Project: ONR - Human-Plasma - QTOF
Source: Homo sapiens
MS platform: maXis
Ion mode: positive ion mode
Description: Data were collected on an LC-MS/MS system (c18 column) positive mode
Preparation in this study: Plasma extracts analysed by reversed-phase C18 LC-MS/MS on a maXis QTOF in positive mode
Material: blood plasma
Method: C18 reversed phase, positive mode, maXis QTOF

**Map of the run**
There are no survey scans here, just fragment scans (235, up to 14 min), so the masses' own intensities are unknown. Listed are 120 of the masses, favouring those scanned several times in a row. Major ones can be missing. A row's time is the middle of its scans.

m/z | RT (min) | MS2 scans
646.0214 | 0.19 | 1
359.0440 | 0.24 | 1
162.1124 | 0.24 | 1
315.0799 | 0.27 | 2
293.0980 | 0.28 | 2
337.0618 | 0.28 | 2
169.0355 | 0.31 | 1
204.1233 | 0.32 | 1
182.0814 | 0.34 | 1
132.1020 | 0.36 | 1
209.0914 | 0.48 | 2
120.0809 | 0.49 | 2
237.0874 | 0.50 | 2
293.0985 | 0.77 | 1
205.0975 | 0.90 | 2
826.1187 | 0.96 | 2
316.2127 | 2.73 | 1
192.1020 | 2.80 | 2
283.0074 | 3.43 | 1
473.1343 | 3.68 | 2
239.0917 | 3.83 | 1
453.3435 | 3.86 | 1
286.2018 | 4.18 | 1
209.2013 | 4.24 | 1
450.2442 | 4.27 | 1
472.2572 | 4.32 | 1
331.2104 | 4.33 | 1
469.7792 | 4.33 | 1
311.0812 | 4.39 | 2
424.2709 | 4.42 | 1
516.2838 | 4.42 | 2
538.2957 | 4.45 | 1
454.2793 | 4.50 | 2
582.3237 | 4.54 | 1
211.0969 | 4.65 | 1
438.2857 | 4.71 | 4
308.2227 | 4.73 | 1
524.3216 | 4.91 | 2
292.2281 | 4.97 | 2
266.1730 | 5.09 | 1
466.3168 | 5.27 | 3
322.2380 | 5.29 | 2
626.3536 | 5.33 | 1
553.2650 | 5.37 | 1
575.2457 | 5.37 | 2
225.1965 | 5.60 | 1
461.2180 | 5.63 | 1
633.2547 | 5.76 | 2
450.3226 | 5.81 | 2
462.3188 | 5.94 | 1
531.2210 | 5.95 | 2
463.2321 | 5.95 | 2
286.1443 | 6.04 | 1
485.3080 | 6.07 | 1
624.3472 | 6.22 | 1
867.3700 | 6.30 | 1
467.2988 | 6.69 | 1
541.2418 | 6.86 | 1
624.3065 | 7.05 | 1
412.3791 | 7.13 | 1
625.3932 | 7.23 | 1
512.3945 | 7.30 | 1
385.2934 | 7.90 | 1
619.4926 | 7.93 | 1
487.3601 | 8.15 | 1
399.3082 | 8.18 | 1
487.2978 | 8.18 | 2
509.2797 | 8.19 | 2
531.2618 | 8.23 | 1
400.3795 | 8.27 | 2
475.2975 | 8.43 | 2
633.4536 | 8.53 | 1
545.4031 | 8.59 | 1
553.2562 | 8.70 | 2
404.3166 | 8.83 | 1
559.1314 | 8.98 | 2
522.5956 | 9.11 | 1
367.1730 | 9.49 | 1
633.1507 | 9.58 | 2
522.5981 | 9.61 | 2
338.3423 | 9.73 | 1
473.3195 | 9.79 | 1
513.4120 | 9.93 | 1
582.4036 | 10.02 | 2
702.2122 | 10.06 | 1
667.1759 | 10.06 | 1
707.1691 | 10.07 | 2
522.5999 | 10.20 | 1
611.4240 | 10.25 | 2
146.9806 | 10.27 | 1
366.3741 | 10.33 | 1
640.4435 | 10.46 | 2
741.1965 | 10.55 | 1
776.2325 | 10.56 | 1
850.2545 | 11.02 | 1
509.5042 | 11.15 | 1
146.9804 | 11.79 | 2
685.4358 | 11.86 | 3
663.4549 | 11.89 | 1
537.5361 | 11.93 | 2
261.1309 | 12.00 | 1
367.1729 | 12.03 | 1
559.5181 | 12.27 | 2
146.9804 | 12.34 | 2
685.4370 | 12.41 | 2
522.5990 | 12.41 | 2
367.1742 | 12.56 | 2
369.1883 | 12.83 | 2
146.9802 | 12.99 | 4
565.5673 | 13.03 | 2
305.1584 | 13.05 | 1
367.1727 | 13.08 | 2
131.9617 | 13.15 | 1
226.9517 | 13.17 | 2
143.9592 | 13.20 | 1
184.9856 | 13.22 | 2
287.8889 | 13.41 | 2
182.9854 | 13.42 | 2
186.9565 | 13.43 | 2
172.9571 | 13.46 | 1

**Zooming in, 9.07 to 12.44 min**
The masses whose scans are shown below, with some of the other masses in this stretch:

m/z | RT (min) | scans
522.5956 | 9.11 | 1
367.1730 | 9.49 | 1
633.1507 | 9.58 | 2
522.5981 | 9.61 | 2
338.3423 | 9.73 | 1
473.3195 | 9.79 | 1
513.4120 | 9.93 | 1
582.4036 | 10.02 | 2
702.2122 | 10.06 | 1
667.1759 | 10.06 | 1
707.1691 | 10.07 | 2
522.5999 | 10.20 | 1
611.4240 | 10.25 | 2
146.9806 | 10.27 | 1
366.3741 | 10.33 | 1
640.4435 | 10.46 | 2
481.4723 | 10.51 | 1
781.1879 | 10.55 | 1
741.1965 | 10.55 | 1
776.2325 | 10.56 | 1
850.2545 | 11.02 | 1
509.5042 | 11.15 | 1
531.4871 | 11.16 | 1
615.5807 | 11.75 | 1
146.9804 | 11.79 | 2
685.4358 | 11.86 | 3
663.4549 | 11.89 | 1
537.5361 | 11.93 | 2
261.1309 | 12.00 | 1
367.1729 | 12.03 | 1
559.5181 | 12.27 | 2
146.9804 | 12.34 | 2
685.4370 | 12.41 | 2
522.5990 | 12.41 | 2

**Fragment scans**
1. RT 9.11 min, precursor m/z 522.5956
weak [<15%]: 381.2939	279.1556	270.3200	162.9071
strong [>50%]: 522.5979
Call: Tentative composition C36H76N+. A better scan would help confirm this.

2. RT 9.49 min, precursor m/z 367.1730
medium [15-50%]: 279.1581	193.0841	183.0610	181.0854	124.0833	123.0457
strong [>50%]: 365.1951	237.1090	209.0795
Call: Tentative composition C17H28NaO7+. This spectrum alone may not be enough to confirm it.

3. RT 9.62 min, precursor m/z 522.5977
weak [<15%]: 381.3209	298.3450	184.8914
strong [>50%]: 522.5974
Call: Tentative composition C36H76N+.

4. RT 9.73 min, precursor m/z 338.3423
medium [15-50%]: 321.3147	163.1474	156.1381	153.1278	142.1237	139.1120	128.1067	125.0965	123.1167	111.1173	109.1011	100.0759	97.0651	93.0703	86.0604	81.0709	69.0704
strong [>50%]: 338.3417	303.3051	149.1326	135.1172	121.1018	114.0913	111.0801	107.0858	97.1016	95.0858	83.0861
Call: C22H44NO+; most likely C22H43NO as [M+H]+. No structure assigned. Confidence 0.97. Likely class: Fatty Acyls.
Peak assignments:
- m/z 69.0704 C5H9+
- m/z 81.0709 C6H9+
- m/z 83.0861 C6H11+
- m/z 86.0604 C4H8NO+
- m/z 93.0703 C7H9+
- m/z 95.0858 C7H11+
- m/z 97.0651 C6H9O+
- m/z 97.1016 C7H13+
- m/z 100.0759 C5H10NO+
- m/z 107.0858 C8H11+
- m/z 109.1011 C8H13+
- m/z 111.0801 C7H11O+
- m/z 111.1173 C8H15+
- m/z 114.0913 C6H12NO+
- m/z 121.1018 C9H13+
- m/z 123.1167 C9H15+
- m/z 125.0965 C8H13O+
- m/z 128.1067 C7H14NO+
- m/z 135.1172 C10H15+
- m/z 139.1120 C9H15O+
- m/z 142.1237 C8H16NO+
- m/z 149.1326 C11H17+
- m/z 153.1278 C10H17O+
- m/z 156.1381 C9H18NO+
- m/z 163.1474 C12H19+
- m/z 303.3051 C22H39+
- m/z 321.3147 C22H41O+
- m/z 338.3417 C22H44NO+ precursor

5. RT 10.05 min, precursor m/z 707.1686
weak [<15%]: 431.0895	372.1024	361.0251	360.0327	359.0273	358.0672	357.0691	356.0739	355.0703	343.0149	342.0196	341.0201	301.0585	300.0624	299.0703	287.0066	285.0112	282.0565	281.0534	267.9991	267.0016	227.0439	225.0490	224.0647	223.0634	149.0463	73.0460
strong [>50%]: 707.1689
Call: Fragments with one fitting formula: 149.0463 C6H5N4O+. Formula: undetermined. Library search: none.

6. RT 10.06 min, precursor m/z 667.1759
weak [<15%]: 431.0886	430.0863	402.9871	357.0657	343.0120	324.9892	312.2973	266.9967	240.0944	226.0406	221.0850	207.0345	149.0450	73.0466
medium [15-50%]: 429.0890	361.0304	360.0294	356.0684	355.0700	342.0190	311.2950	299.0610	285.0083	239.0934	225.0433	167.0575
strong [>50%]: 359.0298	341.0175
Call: Likely siloxane background ion. Confidence 0.95.

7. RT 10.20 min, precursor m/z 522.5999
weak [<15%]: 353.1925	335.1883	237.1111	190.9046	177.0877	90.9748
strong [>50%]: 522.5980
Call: Tentative composition C36H76N+. A better scan would help confirm this.

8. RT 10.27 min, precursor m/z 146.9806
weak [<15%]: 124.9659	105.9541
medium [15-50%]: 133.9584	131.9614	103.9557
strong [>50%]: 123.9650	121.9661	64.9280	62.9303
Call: Likely inorganic or metal-containing ion. Confidence 0.80.

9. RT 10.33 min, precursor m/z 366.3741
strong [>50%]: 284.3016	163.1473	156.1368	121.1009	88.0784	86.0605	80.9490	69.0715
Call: Tentative composition C24H48NO+.

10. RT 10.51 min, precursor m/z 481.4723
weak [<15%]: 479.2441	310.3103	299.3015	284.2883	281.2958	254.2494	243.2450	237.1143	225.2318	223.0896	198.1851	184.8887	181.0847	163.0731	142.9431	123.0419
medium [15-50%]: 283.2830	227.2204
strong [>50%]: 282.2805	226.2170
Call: Tentative formulas, best first: C30H61N2O2+, score 0.34. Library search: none.

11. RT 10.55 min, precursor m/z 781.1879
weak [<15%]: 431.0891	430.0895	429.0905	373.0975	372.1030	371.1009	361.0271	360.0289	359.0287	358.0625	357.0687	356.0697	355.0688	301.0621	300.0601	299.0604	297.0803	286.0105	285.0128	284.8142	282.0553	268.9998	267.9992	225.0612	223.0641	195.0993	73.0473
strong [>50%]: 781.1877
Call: Likely siloxane background ion. A better scan would help confirm this. Confidence 0.93.

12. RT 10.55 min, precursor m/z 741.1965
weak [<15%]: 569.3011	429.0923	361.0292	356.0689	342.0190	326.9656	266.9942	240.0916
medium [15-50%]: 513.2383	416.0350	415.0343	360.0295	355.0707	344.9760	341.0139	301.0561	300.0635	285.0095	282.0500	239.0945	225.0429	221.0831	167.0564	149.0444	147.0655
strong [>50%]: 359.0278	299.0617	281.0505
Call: Fragments with one fitting formula: 167.0564 C6H7N4O2+, 147.0655 C6H11O4+. Formula: undetermined. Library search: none.

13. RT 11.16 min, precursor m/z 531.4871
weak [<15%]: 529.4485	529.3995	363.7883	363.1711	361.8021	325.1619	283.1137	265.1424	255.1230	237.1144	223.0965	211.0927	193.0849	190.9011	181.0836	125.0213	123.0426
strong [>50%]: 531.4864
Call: Ion formula C32H64N2NaO2+; adduct and structure open. Another ion of the same compound would help confirm this.

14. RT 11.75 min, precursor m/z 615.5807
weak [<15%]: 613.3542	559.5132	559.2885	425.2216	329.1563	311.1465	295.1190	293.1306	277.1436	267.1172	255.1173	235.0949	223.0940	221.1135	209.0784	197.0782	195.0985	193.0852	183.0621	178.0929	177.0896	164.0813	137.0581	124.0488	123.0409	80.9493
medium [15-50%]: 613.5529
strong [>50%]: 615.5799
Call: Ion formula C38H76N2NaO2+; adduct and structure open. Another ion of the same compound would help confirm this.

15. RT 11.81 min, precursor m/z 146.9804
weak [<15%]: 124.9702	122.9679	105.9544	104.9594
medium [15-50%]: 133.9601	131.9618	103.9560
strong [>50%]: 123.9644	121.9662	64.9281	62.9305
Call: Likely inorganic or metal-containing ion. Confidence 0.80.

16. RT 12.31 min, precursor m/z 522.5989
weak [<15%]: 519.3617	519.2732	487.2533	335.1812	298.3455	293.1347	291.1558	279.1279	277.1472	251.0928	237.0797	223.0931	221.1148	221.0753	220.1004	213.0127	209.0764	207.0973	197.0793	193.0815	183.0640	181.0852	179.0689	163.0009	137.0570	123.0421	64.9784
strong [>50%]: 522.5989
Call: Tentative composition C36H76N+. A better scan would help confirm this.

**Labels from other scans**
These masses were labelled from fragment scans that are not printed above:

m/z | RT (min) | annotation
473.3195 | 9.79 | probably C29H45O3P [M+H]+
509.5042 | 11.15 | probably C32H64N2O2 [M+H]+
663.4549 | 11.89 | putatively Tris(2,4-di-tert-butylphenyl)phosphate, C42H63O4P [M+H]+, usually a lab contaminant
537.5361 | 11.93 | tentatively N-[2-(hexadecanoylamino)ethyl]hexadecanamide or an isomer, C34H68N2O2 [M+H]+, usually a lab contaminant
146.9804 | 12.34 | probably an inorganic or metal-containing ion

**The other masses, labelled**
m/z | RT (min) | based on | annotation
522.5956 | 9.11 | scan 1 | tentatively C36H76N+
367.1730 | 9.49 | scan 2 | tentatively C17H28NaO7+
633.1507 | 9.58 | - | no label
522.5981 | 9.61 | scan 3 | tentatively C36H76N+
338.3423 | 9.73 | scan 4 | probably C22H43NO [M+H]+
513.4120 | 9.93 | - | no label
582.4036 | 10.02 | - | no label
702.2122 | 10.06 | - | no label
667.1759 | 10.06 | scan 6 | probably a siloxane background ion
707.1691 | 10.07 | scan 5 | no label
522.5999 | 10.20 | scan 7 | tentatively C36H76N+
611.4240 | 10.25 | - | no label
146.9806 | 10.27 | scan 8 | probably an inorganic or metal-containing ion
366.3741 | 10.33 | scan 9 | tentatively C24H48NO+
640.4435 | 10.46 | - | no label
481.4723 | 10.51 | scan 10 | no label
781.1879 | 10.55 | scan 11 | probably a siloxane background ion
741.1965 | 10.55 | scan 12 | no label
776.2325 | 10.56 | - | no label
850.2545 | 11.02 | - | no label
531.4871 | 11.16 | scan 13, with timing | probably [M+Na]+ of the molecule that gives 509.5042 (C32H64N2O2)
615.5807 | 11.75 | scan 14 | probably C38H76N2NaO2+
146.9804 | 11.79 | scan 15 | probably an inorganic or metal-containing ion
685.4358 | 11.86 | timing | probably [M+Na]+ of the molecule that gives 663.4549 (putatively Tris(2,4-di-tert-butylphenyl)phosphate), usually a lab contaminant
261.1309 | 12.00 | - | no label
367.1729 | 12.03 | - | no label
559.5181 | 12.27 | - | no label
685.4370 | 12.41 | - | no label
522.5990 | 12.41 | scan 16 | tentatively C36H76N+

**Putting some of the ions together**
- At 11.15 min, 2 masses probably come from one molecule, C32H64N2O2: 509.5042 [M+H]+ and 531.4871 [M+Na]+.
- At 11.89 min, 2 masses probably come from one molecule, putatively Tris(2,4-di-tert-butylphenyl)phosphate (C42H63O4P), usually a lab contaminant: 663.4549 [M+H]+ and 685.4358 [M+Na]+.